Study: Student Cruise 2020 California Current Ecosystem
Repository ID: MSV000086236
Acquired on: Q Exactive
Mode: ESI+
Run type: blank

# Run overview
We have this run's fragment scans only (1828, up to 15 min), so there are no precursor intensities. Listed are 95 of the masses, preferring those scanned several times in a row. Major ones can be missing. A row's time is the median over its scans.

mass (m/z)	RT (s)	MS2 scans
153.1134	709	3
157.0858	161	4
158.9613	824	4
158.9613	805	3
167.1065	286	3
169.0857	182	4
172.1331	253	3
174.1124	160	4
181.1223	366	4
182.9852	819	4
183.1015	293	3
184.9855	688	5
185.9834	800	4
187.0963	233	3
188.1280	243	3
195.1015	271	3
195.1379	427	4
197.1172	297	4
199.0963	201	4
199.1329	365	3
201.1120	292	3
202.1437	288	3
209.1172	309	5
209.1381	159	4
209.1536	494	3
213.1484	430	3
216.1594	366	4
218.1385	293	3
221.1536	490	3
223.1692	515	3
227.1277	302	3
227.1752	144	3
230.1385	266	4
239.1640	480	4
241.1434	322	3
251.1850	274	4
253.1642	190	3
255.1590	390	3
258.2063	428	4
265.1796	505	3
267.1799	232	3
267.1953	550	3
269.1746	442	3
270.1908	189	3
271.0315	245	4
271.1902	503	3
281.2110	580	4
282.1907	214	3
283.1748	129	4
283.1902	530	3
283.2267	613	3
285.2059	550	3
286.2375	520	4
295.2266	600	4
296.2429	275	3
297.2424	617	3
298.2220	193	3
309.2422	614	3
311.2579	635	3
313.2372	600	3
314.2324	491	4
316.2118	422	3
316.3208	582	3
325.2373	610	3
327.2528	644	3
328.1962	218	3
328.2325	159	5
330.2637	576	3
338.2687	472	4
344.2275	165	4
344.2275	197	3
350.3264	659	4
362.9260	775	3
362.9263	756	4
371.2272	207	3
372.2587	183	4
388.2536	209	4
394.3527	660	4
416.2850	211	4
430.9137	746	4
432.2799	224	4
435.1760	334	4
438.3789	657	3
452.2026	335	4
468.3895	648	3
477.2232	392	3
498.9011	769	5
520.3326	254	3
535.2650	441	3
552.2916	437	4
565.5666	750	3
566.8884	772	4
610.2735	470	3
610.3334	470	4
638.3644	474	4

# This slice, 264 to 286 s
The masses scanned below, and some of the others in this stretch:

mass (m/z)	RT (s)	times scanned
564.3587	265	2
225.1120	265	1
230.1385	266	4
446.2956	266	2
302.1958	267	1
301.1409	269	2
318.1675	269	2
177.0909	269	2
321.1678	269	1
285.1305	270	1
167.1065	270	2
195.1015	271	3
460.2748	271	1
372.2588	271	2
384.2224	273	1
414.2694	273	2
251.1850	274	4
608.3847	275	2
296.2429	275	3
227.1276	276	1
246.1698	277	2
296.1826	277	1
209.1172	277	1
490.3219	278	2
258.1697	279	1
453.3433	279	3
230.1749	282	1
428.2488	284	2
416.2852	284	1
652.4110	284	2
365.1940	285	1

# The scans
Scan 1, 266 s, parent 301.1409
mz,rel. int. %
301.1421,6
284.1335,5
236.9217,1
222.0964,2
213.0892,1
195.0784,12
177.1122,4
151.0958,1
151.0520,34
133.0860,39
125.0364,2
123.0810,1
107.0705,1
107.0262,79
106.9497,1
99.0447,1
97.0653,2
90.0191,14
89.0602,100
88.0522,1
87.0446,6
Ion C12H26ClO6+, likely [M+H]+ of C12H25ClO6; structure open. (p = 0.93). Likely class: Organooxygen compounds.
Chance of each structure for C12H25ClO6 [M+H]+: OCCOCCOCCOCCOCCOCCCl: 0.48; other: 0.52
Assigned peaks: 87.0446 C4H7O2+; 89.0602 C4H9O2+; 107.0262 C4H8ClO+; 133.0860 C6H13O3+; 151.0520 C6H12ClO2+; 177.1122 C8H17O4+; 195.0784 C8H16ClO3+; 301.1421 precursor

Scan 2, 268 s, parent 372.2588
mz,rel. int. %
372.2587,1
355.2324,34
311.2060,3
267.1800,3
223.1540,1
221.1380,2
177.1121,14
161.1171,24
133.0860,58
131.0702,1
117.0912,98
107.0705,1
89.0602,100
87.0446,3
[M+NH4]+ of C16H34O8, probably CCOCCOCCOCCOCCOCCOCCOCCO. (p = 0.71). Likely class: Organooxygen compounds.
Chance of each structure for C16H34O8 [M+NH4]+: CCOCCOCCOCCOCCOCCOCCOCCO: 0.71; other: 0.29
Assigned peaks: 89.0602 C4H9O2+; 117.0912 C6H13O2+; 133.0860 C6H13O3+; 161.1171 C8H17O3+; 177.1121 C8H17O4+; 372.2587 precursor

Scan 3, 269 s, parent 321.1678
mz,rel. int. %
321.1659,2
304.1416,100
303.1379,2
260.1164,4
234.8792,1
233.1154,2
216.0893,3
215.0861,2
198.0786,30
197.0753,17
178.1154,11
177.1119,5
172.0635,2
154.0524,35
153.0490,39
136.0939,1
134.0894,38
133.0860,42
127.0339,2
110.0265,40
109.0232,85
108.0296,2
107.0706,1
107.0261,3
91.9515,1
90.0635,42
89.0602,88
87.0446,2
Precursor loses NH3 to 304.1416. Low-mass fragments fit 133.0860 C6H13O3+, 89.0602 C4H9O2+. Possible markers: 133.0860 (polyethylene glycol unit), 89.0602 (polyethylene glycol unit). No formula scored well. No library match.

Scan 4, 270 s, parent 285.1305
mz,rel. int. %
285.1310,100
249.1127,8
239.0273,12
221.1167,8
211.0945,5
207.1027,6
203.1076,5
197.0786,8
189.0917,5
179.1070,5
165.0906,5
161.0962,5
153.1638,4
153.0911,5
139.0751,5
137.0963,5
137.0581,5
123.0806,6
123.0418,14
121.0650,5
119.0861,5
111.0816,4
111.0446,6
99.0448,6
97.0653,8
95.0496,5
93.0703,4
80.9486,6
Low-mass fragments fit 161.0962 C11H13O+, 123.0806 C8H11O+, 121.0650 C8H9O+, 119.0861 C9H11+, 99.0448 C5H7O2+, 97.0653 C6H9O+, 95.0496 C6H7O+, 93.0703 C7H9+. No formula scored well. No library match.

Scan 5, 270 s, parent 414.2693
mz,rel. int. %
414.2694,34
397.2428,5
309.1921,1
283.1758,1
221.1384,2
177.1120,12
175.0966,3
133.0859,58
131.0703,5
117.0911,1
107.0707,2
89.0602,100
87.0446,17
Composition C18H40NO9+; not identified further. (p = 0.99). Likely class: Organooxygen compounds.
Chance of each structure: C=COCCOCCOCCOCCOCCOCCOCCOCCO as [M+NH4]+: 0.45; NCCOCCOCCOCCOCCOCCOCCOCCOCCO as [M+H]+: 0.21; CCCC(=O)OCCOCCOCCOCCOCCOCCOCCO as [M+NH4]+: 0.04; other: 0.30
Assigned peaks: 87.0446 C4H7O2+; 89.0602 C4H9O2+; 131.0703 C6H11O3+; 133.0859 C6H13O3+; 177.1120 C8H17O4+; 414.2694 precursor

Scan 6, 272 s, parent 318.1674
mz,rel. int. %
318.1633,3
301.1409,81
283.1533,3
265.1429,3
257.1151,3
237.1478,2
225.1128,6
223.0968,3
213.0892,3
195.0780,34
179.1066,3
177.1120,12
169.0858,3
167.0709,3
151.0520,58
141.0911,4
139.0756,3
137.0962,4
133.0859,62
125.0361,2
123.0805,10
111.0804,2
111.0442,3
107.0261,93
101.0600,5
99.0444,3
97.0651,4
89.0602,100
Appears at about the same time as scan 1, and the two masses fit one molecule, C12H25ClO6, as [M+H]+ there and [M+NH4]+ here. Tentatively OCCOCCOCCOCCOCCOCCCl (C12H25ClO6, [M+NH4]+). (p = 0.53). Likely class: Organooxygen compounds.
Chance of each structure for C12H25ClO6 [M+NH4]+: OCCOCCOCCOCCOCCOCCCl: 0.53; other: 0.47
Assigned peaks: 89.0602 C4H9O2+; 101.0600 C5H9O2+; 107.0261 C4H8ClO+; 123.0805 C8H11O+; 133.0859 C6H13O3+; 137.0962 C9H13O+; 151.0520 C6H12ClO2+

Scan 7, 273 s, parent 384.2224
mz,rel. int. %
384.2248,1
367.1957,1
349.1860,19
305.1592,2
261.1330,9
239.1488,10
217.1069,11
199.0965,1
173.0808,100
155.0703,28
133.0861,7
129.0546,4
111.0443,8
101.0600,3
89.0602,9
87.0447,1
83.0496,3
Tentatively O=C(O)CCCCC(=O)OCCOCCOCCOCCOCCO (C16H30O9, [M+NH4]+). (p = 0.52).
Chance of each structure for C16H30O9 [M+NH4]+: O=C(O)CCCCC(=O)OCCOCCOCCOCCOCCO: 0.52; other: 0.48
Assigned peaks: 89.0602 C4H9O2+; 111.0443 C6H7O2+; 133.0861 C6H13O3+; 155.0703 C8H11O3+; 173.0808 C8H13O4+; 239.1488 C10H23O6+; 349.1860 C16H29O8+; 384.2248 precursor

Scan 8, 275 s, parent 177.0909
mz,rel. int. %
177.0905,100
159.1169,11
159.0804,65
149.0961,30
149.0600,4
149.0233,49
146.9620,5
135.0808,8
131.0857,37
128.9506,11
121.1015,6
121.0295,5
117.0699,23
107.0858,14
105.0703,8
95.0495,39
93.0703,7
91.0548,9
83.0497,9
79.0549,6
Composition C11H13O2+; not identified further. (p = 1.00).
Assigned peaks: 79.0549 C6H7+; 83.0497 C5H7O+; 91.0548 C7H7+; 93.0703 C7H9+; 95.0495 C6H7O+; 105.0703 C8H9+; 107.0858 C8H11+; 117.0699 C9H9+; 121.0295 C7H5O2+; 131.0857 C10H11+; 135.0808 C9H11O+; 149.0600 C9H9O2+; 149.0961 C10H13O+; 159.0804 C11H11O+; 177.0905 precursor

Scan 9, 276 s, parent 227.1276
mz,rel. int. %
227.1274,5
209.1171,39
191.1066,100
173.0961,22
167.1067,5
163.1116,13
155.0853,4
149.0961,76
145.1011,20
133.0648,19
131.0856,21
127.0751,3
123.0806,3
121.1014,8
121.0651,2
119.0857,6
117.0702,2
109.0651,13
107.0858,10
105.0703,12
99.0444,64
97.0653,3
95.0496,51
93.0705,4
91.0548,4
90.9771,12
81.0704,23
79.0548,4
Ion C12H19O4+, likely [M+H]+ of C12H18O4; structure open. (p = 0.90).
Assigned peaks: 79.0548 C6H7+; 81.0704 C6H9+; 93.0705 C7H9+; 95.0496 C6H7O+; 99.0444 C5H7O2+; 105.0703 C8H9+; 107.0858 C8H11+; 109.0651 C7H9O+; 119.0857 C9H11+; 131.0856 C10H11+; 133.0648 C9H9O+; 145.1011 C11H13+; 149.0961 C10H13O+; 163.1116 C11H15O+; 167.1067 C10H15O2+; 173.0961 C12H13O+; 191.1066 C12H15O2+; 209.1171 C12H17O3+; 227.1274 precursor

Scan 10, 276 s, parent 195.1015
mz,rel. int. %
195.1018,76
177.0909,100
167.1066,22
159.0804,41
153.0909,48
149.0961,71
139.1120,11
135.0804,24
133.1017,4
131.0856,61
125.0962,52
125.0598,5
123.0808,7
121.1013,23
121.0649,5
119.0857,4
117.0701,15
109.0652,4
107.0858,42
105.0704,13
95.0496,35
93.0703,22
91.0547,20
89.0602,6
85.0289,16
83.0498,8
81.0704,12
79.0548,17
Composition C11H15O3+; not identified further. (p = 1.00).
Assigned peaks: 79.0548 C6H7+; 81.0704 C6H9+; 83.0498 C5H7O+; 85.0289 C4H5O2+; 91.0547 C7H7+; 93.0703 C7H9+; 95.0496 C6H7O+; 105.0704 C8H9+; 107.0858 C8H11+; 109.0652 C7H9O+; 117.0701 C9H9+; 119.0857 C9H11+; 121.0649 C8H9O+; 123.0808 C8H11O+; 125.0598 C7H9O2+; 125.0962 C8H13O+; 131.0856 C10H11+; 133.1017 C10H13+; 135.0804 C9H11O+; 139.1120 C9H15O+; 149.0961 C10H13O+; 153.0909 C9H13O2+; 159.0804 C11H11O+; 167.1066 C10H15O2+; 177.0909 C11H13O2+; 195.1018 precursor

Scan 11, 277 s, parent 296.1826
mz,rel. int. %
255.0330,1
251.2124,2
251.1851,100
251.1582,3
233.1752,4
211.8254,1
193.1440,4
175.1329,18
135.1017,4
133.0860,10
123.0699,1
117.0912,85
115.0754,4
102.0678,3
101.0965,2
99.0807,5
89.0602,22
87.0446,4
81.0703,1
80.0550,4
Low-mass fragments fit 133.0860 C6H13O3+, 117.0912 C6H13O2+, 89.0602 C4H9O2+. Possible markers: 89.0602 (polyethylene glycol unit). No formula scored well. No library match.

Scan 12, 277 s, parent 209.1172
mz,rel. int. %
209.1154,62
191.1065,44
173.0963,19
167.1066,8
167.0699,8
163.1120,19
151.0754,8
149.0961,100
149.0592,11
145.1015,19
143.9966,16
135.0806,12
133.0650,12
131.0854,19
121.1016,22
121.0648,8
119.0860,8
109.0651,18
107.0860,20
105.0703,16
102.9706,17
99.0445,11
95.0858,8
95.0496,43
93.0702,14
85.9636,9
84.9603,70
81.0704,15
Elutes with scan 9, and together they fit one molecule, C12H18O4, as [M+H]+ there and [M+H-H2O]+ here. From this scan alone: Precursor loses H2O to 191.1065, 2 H2O to 173.0963, CH2O2 to 163.1120, C2H4O2 to 149.0961. Low-mass fragments fit 163.1120 C11H15O+, 149.0961 C10H13O+, 145.1015 C11H13+, 135.0806 C9H11O+, 131.0854 C10H11+, 121.0648 C8H9O+, 119.0860 C9H11+, 109.0651 C7H9O+, 107.0860 C8H11+, 105.0703 C8H9+, 99.0445 C5H7O2+, 95.0858 C7H11+, 95.0496 C6H7O+, 93.0702 C7H9+, 81.0704 C6H9+. No formula scored well. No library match.

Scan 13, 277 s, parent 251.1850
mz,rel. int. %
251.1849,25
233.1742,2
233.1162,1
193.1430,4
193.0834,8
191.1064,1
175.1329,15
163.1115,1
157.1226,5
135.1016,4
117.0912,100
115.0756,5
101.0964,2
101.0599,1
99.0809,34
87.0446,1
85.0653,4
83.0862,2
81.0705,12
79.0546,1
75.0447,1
Composition C12H27O5+; not identified further. (p = 1.00). Likely class: Organooxygen compounds.
Assigned peaks: 81.0705 C6H9+; 99.0809 C6H11O+; 115.0756 C6H11O2+; 117.0912 C6H13O2+; 157.1226 C9H17O2+; 175.1329 C9H19O3+; 193.1430 C9H21O4+; 251.1849 precursor

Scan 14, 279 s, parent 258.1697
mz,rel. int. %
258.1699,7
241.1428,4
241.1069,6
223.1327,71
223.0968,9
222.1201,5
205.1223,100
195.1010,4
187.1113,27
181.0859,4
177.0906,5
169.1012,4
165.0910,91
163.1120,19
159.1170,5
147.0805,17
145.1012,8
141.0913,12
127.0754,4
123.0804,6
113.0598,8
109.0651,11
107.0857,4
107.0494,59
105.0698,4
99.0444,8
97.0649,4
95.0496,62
Ion C13H24NO4+, likely [M+NH4]+ of C13H20O4; structure open. (p = 0.99).
Assigned peaks: 95.0496 C6H7O+; 97.0649 C6H9O+; 99.0444 C5H7O2+; 107.0494 C7H7O+; 109.0651 C7H9O+; 113.0598 C6H9O2+; 123.0804 C8H11O+; 127.0754 C7H11O2+; 141.0913 C8H13O2+; 145.1012 C11H13+; 147.0805 C10H11O+; 159.1170 C12H15+; 163.1120 C11H15O+; 165.0910 C10H13O2+; 177.0906 C11H13O2+; 181.0859 C10H13O3+; 187.1113 C13H15O+; 205.1223 C13H17O2+; 223.1327 C13H19O3+; 258.1699 precursor

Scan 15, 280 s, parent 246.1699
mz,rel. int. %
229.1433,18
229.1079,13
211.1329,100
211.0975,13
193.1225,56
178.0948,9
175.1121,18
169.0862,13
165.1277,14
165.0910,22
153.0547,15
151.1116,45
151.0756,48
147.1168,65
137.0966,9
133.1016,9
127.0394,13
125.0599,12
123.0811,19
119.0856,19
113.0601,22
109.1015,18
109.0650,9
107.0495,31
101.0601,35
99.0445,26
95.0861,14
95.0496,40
Composition C12H24NO4+; not identified further. (p = 1.00).
Assigned peaks: 95.0496 C6H7O+; 95.0861 C7H11+; 99.0445 C5H7O2+; 101.0601 C5H9O2+; 107.0495 C7H7O+; 109.0650 C7H9O+; 109.1015 C8H13+; 113.0601 C6H9O2+; 119.0856 C9H11+; 123.0811 C8H11O+; 125.0599 C7H9O2+; 127.0394 C6H7O3+; 133.1016 C10H13+; 137.0966 C9H13O+; 147.1168 C11H15+; 151.0756 C9H11O2+; 151.1116 C10H15O+; 165.0910 C10H13O2+; 165.1277 C11H17O+; 169.0862 C9H13O3+; 175.1121 C12H15O+; 193.1225 C12H17O2+; 211.1329 C12H19O3+; 229.1433 C12H21O4+

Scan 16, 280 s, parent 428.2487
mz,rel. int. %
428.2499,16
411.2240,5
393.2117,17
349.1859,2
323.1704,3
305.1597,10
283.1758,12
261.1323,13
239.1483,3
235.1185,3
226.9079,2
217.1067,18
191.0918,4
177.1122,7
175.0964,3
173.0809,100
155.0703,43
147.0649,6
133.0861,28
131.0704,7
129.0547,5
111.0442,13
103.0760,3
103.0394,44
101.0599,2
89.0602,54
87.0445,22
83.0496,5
Tentatively O=C(O)CCCCC(=O)OCCOCCOCCOCCOCCOCCO or a related isomer (C18H34O10, [M+NH4]+). (p = 0.51).
Chance of each structure for C18H34O10 [M+NH4]+: O=C(O)CCCCC(=O)OCCOCCOCCOCCOCCOCCO: 0.38; other: 0.62
Assigned peaks: 83.0496 C5H7O+; 87.0445 C4H7O2+; 89.0602 C4H9O2+; 103.0394 C4H7O3+; 111.0442 C6H7O2+; 129.0547 C6H9O3+; 131.0704 C6H11O3+; 133.0861 C6H13O3+; 147.0649 C6H11O4+; 155.0703 C8H11O3+; 173.0809 C8H13O4+; 177.1122 C8H17O4+; 191.0918 C8H15O5+; 217.1067 C10H17O5+; 283.1758 C12H27O7+; 411.2240 C18H35O10+; 428.2499 precursor

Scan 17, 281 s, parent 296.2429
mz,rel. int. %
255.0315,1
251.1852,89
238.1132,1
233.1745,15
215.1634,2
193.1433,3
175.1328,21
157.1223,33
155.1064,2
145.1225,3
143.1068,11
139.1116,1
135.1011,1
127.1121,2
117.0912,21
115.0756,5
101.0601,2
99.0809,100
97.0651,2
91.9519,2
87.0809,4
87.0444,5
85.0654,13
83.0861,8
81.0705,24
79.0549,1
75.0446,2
Best ion formula, uncertain: C14H34NO5+. (p = 0.51).
Assigned peaks: 81.0705 C6H9+; 83.0861 C6H11+; 85.0654 C5H9O+; 87.0444 C4H7O2+; 87.0809 C5H11O+; 99.0809 C6H11O+; 115.0756 C6H11O2+; 117.0912 C6H13O2+; 143.1068 C8H15O2+; 157.1223 C9H17O2+; 233.1745 C12H25O4+; 251.1852 C12H27O5+

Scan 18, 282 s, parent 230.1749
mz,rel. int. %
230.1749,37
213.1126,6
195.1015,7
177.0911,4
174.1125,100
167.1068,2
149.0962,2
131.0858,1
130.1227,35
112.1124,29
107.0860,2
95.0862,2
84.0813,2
[M+H]+ of C12H23NO3, probably Icaridin, CCC(C)OC(=O)N1CCCCC1CCO. (p = 0.81). Likely class: Piperidines.
Chance of each structure for C12H23NO3 [M+H]+: Icaridin, CCC(C)OC(=O)N1CCCCC1CCO: 0.81; other: 0.19
Assigned peaks: 112.1124 C7H14N+; 130.1227 C7H16NO+; 174.1125 C8H16NO3+; 230.1749 precursor

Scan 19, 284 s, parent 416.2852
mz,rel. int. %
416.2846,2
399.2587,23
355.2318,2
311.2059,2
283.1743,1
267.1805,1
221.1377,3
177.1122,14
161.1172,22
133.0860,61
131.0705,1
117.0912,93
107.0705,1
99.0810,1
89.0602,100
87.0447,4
[M+NH4]+ of C18H38O9, probably 3,6,9,12,15,18,21,24-octaoxahexacosan-1-ol, CCOCCOCCOCCOCCOCCOCCOCCOCCO. (p = 0.72). Likely class: Organooxygen compounds.
Chance of each structure for C18H38O9 [M+NH4]+: 3,6,9,12,15,18,21,24-octaoxahexacosan-1-ol, CCOCCOCCOCCOCCOCCOCCOCCOCCO: 0.72; other: 0.28
Assigned peaks: 87.0447 C4H7O2+; 89.0602 C4H9O2+; 117.0912 C6H13O2+; 133.0860 C6H13O3+; 161.1172 C8H17O3+; 177.1122 C8H17O4+; 399.2587 C18H39O9+; 416.2846 precursor

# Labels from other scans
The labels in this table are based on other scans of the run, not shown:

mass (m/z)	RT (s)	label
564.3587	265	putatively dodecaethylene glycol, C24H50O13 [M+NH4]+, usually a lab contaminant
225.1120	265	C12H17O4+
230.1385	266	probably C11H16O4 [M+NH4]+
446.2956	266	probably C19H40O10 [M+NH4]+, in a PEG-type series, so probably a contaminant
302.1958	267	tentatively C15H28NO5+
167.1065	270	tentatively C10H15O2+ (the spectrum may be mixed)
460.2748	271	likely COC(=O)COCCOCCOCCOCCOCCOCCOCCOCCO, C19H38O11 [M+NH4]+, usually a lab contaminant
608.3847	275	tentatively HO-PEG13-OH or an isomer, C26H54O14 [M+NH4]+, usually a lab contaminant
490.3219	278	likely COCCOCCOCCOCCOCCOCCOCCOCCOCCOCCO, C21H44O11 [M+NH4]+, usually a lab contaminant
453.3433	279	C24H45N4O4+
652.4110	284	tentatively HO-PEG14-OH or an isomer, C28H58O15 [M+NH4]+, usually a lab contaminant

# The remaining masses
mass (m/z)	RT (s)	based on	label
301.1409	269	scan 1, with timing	probably [M+H]+ of the molecule that gives 318.1675 (tentatively OCCOCCOCCOCCOCCOCCCl), usually a lab contaminant
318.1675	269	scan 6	tentatively OCCOCCOCCOCCOCCOCCCl, C12H25ClO6 [M+NH4]+, usually a lab contaminant
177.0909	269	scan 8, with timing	probably [M+H-2H2O]+ of the molecule that gives 230.1385 (C11H16O4)
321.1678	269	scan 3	not assigned
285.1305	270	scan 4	not assigned
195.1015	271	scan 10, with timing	probably [M+H-H2O]+ of the molecule that gives 230.1385 (C11H16O4)
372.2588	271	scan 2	likely CCOCCOCCOCCOCCOCCOCCOCCO, C16H34O8 [M+NH4]+, usually a lab contaminant
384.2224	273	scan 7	tentatively O=C(O)CCCCC(=O)OCCOCCOCCOCCOCCO, C16H30O9 [M+NH4]+, usually a lab contaminant
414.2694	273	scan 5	C18H40NO9+, in a PEG-type series, so probably a contaminant
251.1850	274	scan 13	C12H27O5+
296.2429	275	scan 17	tentatively C14H34NO5+
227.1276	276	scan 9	probably C12H18O4 [M+H]+
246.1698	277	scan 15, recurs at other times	C12H24NO4+ (perhaps background, or a peak's tail)
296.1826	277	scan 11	not assigned
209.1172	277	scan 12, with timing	probably [M+H-H2O]+ of the molecule that gives 227.1276 (C12H18O4)
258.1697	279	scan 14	probably C13H20O4 [M+NH4]+
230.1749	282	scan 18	likely Icaridin, C12H23NO3 [M+H]+
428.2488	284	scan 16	tentatively O=C(O)CCCCC(=O)OCCOCCOCCOCCOCCOCCO or an isomer, C18H34O10 [M+NH4]+, usually a lab contaminant
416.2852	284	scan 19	likely 3,6,9,12,15,18,21,24-octaoxahexacosan-1-ol, C18H38O9 [M+NH4]+, usually a lab contaminant
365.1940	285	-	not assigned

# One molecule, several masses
- At 266 s, 3 masses probably come from one molecule, C11H16O4: 230.1385 [M+NH4]+, 195.1015 [M+H-H2O]+ and 177.0909 [M+H-2H2O]+.
- At 269 s, 2 masses probably come from one molecule, tentatively OCCOCCOCCOCCOCCOCCCl (C12H25ClO6), usually a lab contaminant: 318.1675 [M+NH4]+ and 301.1409 [M+H]+.
- At 276 s, 2 masses probably come from one molecule, C12H18O4: 227.1276 [M+H]+ and 209.1172 [M+H-H2O]+.